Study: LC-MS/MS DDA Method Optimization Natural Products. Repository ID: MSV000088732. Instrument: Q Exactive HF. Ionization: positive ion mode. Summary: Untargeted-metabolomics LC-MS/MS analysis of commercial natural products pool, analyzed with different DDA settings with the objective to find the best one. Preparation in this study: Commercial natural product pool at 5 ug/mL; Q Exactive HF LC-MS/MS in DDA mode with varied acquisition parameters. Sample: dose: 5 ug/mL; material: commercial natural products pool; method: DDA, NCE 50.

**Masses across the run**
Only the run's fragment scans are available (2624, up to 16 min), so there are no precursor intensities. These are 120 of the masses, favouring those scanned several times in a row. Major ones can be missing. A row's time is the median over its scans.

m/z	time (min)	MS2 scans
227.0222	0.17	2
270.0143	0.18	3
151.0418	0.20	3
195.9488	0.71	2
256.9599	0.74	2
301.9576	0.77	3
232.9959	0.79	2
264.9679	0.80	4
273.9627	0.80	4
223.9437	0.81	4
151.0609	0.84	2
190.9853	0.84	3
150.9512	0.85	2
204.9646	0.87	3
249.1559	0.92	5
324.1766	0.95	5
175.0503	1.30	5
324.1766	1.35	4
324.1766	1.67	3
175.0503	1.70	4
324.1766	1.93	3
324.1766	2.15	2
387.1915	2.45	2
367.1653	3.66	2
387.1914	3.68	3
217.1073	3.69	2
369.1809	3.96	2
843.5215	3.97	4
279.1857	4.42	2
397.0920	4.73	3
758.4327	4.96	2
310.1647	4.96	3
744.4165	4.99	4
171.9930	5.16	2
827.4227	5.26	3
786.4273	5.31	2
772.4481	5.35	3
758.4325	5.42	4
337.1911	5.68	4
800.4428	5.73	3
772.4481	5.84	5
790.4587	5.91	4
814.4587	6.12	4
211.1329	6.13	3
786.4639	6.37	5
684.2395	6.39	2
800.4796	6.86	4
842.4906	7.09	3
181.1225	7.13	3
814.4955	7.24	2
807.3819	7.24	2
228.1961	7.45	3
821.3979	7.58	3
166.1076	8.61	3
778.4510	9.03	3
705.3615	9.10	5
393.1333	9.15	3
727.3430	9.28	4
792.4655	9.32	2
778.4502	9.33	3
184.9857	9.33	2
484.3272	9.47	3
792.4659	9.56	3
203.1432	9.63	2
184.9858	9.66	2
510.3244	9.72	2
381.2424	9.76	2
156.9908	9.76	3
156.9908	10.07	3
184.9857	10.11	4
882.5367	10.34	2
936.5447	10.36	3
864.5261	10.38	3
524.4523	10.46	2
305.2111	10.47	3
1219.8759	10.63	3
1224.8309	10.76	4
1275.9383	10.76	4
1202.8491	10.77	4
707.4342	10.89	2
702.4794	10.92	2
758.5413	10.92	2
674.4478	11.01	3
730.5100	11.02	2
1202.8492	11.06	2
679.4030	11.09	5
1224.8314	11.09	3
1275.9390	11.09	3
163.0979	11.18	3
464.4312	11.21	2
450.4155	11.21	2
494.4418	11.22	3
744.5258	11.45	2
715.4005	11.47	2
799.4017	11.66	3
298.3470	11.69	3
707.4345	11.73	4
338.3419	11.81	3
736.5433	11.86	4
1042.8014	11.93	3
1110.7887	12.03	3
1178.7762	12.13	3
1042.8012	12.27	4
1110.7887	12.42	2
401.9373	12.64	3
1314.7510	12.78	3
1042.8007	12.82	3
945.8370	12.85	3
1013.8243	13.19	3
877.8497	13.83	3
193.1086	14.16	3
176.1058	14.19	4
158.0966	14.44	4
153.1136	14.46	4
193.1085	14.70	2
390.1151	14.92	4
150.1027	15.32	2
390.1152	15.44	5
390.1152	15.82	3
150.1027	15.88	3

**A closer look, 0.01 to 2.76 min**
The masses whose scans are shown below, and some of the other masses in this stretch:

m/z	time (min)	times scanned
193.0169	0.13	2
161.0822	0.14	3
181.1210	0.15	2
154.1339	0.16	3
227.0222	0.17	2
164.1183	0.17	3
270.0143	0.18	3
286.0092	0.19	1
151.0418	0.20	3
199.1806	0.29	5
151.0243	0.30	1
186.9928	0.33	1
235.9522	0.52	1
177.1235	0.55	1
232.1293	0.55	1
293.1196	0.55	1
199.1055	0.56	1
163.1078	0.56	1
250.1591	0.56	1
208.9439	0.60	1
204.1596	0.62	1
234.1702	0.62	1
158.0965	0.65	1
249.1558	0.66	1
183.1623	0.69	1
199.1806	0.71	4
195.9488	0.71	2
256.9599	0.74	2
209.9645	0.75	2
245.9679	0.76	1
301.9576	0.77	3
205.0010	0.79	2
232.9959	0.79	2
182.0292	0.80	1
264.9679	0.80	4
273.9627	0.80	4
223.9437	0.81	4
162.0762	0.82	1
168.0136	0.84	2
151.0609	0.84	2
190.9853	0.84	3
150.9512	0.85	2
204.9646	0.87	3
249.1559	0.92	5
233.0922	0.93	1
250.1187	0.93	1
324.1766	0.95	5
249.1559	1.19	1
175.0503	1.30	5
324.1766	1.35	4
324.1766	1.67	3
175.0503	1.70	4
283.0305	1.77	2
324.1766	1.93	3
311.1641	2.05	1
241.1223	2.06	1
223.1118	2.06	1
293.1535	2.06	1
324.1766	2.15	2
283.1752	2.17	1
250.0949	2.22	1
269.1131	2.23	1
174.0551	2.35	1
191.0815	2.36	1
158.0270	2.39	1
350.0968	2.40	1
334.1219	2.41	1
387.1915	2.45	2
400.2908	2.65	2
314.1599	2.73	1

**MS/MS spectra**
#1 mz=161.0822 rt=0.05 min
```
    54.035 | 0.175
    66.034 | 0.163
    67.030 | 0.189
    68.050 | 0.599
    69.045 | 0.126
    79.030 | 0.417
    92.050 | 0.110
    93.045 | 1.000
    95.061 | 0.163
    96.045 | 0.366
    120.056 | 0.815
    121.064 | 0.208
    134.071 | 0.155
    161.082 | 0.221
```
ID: Fragment formulas: 120.056 C6H6N3+, 93.045 C5H5N2+, 68.050 C4H6N+. Composition C8H9N4+; not identified further. Confidence 1.00.

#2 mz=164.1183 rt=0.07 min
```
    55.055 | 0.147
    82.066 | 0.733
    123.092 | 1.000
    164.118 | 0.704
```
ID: Fragments: 123.092 C7H11N2+, 82.066 C5H8N+, 55.055 C4H7+. Composition C9H14N3+; not identified further. Confidence 1.00.

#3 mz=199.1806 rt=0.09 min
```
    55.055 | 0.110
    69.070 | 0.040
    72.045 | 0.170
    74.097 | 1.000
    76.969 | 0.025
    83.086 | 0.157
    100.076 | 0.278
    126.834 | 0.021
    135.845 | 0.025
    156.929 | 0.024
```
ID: Assigned product ions: 100.076 C5H10NO+, 83.086 C6H11+, 74.097 C4H12N+, 72.045 C3H6NO+. C11H23N2O+; most likely C11H22N2O as [M+H]+. No structure assigned. Confidence 0.96. Likely class: Organic carbonic acids and derivatives.
Possible structures for C11H22N2O [M+H]+ (probability): 3-cyclohexyl-1,1-diethylurea, CCN(CC)C(=O)NC1CCCCC1: 0.20; something else: 0.80

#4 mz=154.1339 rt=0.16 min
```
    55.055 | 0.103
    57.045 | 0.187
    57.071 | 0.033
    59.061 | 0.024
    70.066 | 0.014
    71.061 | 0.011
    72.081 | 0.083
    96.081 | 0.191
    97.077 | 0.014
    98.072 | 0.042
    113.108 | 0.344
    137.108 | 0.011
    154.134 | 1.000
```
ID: Fragments: 113.108 C6H13N2+, 96.081 C6H10N+, 57.045 C2H5N2+, 55.055 C4H7+. Composition C8H16N3+; not identified further. Confidence 1.00.

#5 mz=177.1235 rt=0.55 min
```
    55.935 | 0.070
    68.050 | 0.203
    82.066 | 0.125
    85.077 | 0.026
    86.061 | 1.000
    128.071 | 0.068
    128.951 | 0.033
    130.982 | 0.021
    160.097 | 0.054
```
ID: Fragment formulas: 128.071 C6H10NO2+, 86.061 C4H8NO+, 82.066 C5H8N+, 68.050 C4H6N+. Composition C7H17N2O3+; not identified further. Confidence 1.00. Likely class: Carboxylic acids and derivatives.

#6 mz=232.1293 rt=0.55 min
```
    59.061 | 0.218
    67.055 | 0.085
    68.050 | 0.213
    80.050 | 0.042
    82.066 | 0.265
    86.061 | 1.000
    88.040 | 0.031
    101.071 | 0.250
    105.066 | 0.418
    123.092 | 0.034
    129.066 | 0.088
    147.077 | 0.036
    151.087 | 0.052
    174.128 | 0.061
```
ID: Peaks explained: 105.066 C3H9N2O2+, 101.071 C4H9N2O+, 86.061 C4H8NO+, 82.066 C5H8N+. C9H18N3O4+; most likely C9H17N3O4 as [M+H]+. No structure assigned. Confidence 0.95. Likely class: Carboxylic acids and derivatives.

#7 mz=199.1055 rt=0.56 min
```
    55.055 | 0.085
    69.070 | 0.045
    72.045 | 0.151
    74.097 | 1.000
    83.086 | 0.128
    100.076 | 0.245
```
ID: Composition C7H16N2NaO3+; not identified further. Confidence 0.98. Likely class: Carboxylic acids and derivatives. This ion alone may not settle the call.

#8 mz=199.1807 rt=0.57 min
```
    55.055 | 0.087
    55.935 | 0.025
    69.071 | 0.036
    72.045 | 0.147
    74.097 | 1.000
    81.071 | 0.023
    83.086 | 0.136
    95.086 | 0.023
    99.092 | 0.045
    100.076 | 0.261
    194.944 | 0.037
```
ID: Peaks explained: 100.076 C5H10NO+, 74.097 C4H12N+, 72.045 C3H6NO+. C11H23N2O+; most likely C11H22N2O as [M+H]+. No structure assigned. Confidence 0.95. Likely class: Organic carbonic acids and derivatives.
Possible structures for C11H22N2O [M+H]+ (probability): 3-cyclohexyl-1,1-diethylurea, CCN(CC)C(=O)NC1CCCCC1: 0.20; something else: 0.80

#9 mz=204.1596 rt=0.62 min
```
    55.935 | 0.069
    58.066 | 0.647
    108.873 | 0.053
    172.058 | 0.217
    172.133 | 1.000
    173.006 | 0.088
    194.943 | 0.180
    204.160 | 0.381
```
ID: Fragments: 172.133 C9H18NO2+, 58.066 C3H8N+. Composition C10H22NO3+; not identified further. Confidence 0.99.

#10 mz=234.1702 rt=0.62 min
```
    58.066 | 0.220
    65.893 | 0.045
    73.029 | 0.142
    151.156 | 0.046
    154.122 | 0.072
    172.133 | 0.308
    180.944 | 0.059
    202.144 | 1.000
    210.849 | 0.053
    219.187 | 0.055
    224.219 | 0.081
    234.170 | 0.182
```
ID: Peaks explained: 202.144 C10H20NO3+, 172.133 C9H18NO2+. Composition C11H24NO4+; not identified further. Confidence 0.98.

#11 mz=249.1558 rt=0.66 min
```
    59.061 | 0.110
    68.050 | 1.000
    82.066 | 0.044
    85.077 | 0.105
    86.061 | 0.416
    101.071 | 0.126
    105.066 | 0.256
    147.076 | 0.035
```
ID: Peaks explained: 105.066 C3H9N2O2+, 86.061 C4H8NO+, 68.050 C4H6N+. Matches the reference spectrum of Negamycin. Formula C9H20N4O4, ion [M+H]+, structure CN(CC(=O)O)NC(=O)CC(N)CC(O)CN. (Carboxylic acids and derivatives)

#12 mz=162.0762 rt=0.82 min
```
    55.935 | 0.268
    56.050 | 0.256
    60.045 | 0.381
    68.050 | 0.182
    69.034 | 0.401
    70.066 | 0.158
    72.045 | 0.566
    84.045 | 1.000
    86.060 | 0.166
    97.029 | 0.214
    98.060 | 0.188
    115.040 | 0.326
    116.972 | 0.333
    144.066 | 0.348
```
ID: Composition C6H12NO4+; not identified further. Confidence 1.00.

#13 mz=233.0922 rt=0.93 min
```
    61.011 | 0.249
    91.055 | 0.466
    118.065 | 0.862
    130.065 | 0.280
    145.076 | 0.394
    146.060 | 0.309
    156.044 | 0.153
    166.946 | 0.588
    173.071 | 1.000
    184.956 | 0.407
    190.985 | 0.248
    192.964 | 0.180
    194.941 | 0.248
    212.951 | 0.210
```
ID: Peaks explained: 173.071 C10H9N2O+, 118.065 C8H8N+. Composition C12H13N2O3+; not identified further. Confidence 0.99.

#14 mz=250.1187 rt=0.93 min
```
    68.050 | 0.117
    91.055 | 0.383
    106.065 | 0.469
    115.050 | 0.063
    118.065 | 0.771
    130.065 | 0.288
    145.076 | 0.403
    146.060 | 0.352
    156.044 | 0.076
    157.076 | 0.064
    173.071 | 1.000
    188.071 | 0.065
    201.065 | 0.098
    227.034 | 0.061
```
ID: Composition C12H16N3O3+; not identified further. Confidence 0.97.

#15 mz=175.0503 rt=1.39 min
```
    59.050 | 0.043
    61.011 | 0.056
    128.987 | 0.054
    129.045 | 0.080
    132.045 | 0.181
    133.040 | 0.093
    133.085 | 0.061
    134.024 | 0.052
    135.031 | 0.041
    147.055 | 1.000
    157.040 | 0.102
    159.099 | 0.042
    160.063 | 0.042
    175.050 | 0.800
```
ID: Fragments: 157.040 C9H5N2O+, 147.055 C8H7N2O+, 133.040 C7H5N2O+, 132.045 C8H6NO+. Composition C9H7N2O2+; not identified further. Confidence 1.00.

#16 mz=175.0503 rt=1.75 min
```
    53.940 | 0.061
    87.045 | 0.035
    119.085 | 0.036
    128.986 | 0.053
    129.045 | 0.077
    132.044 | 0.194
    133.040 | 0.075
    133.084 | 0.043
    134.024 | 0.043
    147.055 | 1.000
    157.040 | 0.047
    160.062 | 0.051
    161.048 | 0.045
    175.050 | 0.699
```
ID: Fragments: 147.055 C8H7N2O+, 133.040 C7H5N2O+, 132.044 C8H6NO+, 129.045 C8H5N2+. Composition C9H7N2O2+; not identified further. Confidence 1.00.

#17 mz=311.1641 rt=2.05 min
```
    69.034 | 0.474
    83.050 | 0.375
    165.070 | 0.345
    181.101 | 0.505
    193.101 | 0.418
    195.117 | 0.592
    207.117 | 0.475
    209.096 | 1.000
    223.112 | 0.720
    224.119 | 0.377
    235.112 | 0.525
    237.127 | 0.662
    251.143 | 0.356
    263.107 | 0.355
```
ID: Assigned ions: 237.127 C17H17O+, 235.112 C17H15O+, 223.112 C16H15O+, 209.096 C15H13O+, 195.117 C15H15+, 181.101 C14H13+. Composition C20H23O3+; not identified further. Confidence 0.97.

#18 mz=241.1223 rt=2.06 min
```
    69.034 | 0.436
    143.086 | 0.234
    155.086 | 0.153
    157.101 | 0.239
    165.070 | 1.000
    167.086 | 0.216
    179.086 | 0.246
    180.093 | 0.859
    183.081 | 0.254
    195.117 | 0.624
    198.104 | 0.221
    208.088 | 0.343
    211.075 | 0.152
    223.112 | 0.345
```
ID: Assigned ions: 223.112 C16H15O+, 195.117 C15H15+, 183.081 C13H11O+, 179.086 C14H11+, 165.070 C13H9+, 69.034 C4H5O+. Composition C16H17O2+; not identified further. Confidence 0.99.

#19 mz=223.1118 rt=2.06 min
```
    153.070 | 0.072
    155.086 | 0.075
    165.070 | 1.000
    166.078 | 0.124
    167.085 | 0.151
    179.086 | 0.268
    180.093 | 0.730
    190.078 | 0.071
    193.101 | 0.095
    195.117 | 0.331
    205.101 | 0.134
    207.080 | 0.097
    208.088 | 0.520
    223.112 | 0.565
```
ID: Assigned product ions: 207.080 C15H11O+, 205.101 C16H13+, 195.117 C15H15+, 179.086 C14H11+, 167.085 C13H11+, 165.070 C13H9+. Composition C16H15O+; not identified further. Confidence 1.00.

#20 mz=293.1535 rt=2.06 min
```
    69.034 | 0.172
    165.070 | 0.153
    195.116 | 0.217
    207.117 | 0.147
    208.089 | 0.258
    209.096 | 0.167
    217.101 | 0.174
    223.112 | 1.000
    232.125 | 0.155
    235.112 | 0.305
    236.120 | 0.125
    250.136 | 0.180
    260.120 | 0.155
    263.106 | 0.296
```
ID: Assigned ions: 235.112 C17H15O+, 223.112 C16H15O+. Composition C20H21O2+; not identified further. Confidence 1.00.

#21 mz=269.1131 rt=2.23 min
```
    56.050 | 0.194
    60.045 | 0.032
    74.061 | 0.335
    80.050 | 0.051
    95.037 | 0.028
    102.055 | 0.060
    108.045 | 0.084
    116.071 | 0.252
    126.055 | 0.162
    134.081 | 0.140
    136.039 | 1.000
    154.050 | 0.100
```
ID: Assigned product ions: 136.039 C7H6NO2+, 116.071 C5H10NO2+, 74.061 C3H8NO+, 56.050 C3H6N+. C12H17N2O5+; most likely C12H16N2O5 as [M+H]+. No structure assigned. Confidence 0.98.
Possible structures for C12H16N2O5 [M+H]+ (probability): COC(=O)C(NC(=O)c1cccc(N)c1O)C(C)O (in silico): 0.20; something else: 0.80

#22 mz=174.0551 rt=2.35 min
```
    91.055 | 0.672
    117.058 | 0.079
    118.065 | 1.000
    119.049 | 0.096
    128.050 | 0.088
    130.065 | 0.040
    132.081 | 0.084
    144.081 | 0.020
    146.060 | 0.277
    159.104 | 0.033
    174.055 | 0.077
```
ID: Composition C10H8NO2+; not identified further. Confidence 1.00.

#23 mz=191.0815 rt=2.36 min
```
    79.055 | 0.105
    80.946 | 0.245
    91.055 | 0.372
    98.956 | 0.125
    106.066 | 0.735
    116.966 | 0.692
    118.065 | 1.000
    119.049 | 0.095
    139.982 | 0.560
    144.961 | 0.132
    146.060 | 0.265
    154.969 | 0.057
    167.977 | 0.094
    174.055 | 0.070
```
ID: Assigned product ions: 118.065 C8H8N+, 106.066 C7H8N+, 91.055 C7H7+. Composition C10H11N2O2+; not identified further. Confidence 1.00.
Possible structures (probability): 3-phenylpiperazine-2,5-dione, O=C1CNC(=O)C(c2ccccc2)N1 as [M+H]+: 0.13; 2-[[(2S)-2-amino-2-phenylacetyl]amino]acetic acid, NC(C(=O)NCC(=O)O)c1ccccc1 as [M+H-H2O]+: 0.04; something else: 0.83

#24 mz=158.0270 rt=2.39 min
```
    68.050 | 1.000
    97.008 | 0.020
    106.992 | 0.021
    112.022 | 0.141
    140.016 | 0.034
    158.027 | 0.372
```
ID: Composition C6H8NO2S+; not identified further. Confidence 1.00.

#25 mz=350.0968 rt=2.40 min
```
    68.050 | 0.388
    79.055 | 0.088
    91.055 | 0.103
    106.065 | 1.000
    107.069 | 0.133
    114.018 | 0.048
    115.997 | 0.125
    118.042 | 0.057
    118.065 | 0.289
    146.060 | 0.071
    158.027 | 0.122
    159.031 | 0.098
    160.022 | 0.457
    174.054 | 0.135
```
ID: Assigned product ions: 118.065 C8H8N+, 68.050 C4H6N+. Best ion formula, uncertain: C16H17FN3O3S+. Confidence 0.71.

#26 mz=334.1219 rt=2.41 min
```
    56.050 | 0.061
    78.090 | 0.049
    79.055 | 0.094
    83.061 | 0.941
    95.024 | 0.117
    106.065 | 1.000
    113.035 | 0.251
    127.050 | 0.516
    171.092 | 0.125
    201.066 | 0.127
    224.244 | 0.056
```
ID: Fragments: 106.065 C7H8N+, 83.061 C4H7N2+. Formula only (level 4): C16H19N3O3S, [M+H]+.

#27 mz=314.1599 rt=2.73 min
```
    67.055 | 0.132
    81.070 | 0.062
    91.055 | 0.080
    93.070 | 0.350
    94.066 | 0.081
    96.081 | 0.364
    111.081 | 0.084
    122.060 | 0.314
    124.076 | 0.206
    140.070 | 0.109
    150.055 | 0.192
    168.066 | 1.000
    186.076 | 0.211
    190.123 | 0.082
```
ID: Peaks explained: 168.066 C8H10NO3+, 122.060 C7H8NO+, 96.081 C6H10N+, 93.070 C7H9+. C15H24NO6+; most likely C15H23NO6 as [M+H]+. No structure assigned. Confidence 0.94. Likely class: Carboxylic acids and derivatives.
Possible structures for C15H23NO6 [M+H]+ (probability): CC1(O)C(CCO)C(=O)NC1(C(=O)O)C(O)C1C=CCCC1: 0.44; something else: 0.56

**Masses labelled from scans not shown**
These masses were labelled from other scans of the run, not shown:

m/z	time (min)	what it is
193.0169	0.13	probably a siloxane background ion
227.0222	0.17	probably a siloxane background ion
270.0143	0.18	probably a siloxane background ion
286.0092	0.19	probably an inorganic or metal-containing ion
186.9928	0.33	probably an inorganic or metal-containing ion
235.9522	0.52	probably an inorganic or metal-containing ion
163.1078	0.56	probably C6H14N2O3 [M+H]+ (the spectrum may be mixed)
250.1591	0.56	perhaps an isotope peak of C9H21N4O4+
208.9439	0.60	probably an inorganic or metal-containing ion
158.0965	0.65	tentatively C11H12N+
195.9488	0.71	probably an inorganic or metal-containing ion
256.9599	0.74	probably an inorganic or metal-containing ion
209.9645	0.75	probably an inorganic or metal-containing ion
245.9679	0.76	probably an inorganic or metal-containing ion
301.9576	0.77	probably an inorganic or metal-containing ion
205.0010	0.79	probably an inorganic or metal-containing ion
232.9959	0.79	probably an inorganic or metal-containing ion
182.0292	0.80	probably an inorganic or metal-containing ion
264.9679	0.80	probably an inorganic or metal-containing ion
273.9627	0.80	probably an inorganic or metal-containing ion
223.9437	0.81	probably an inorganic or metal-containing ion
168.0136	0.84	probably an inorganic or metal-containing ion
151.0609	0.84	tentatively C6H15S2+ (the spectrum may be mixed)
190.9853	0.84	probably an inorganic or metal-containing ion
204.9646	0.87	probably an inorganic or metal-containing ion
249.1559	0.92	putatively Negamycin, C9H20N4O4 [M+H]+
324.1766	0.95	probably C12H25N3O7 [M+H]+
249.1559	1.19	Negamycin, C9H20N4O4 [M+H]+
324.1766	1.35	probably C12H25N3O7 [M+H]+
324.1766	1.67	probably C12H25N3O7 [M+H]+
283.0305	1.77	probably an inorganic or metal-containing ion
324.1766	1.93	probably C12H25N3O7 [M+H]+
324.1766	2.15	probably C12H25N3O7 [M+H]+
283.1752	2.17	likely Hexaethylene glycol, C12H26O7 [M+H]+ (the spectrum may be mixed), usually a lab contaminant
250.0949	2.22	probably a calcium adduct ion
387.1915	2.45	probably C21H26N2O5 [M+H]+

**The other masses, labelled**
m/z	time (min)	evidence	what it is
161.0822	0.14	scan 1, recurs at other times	C8H9N4+ (perhaps background, or a peak's tail)
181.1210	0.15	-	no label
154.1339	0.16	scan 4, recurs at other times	C8H16N3+ (perhaps background, or a peak's tail)
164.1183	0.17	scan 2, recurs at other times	C9H14N3+ (perhaps background, or a peak's tail)
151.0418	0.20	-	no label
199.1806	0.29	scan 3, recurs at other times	probably C11H22N2O [M+H]+ (perhaps background, or a peak's tail)
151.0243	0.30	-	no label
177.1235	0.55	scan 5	C7H17N2O3+
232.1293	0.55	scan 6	probably C9H17N3O4 [M+H]+
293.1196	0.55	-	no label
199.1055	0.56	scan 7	probably C7H16N2NaO3+
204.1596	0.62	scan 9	C10H22NO3+
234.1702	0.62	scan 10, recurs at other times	C11H24NO4+ (perhaps background, or a peak's tail)
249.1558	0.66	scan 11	putatively Negamycin, C9H20N4O4 [M+H]+
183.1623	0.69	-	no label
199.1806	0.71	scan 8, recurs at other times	probably C11H22N2O [M+H]+ (perhaps background, or a peak's tail)
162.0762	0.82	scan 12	C6H12NO4+
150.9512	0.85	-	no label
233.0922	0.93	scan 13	C12H13N2O3+
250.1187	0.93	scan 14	C12H16N3O3+
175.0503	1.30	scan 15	C9H7N2O2+
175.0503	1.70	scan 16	C9H7N2O2+
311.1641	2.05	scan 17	C20H23O3+
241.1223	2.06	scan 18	C16H17O2+
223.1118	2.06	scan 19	C16H15O+
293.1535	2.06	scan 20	C20H21O2+
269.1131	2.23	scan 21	probably C12H16N2O5 [M+H]+
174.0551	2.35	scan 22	C10H8NO2+
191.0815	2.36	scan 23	C10H11N2O2+
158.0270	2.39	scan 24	C6H8NO2S+
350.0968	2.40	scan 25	tentatively C16H17FN3O3S+
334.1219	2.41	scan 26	probably C16H19N3O3S [M+H]+
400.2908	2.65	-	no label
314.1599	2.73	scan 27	probably C15H23NO6 [M+H]+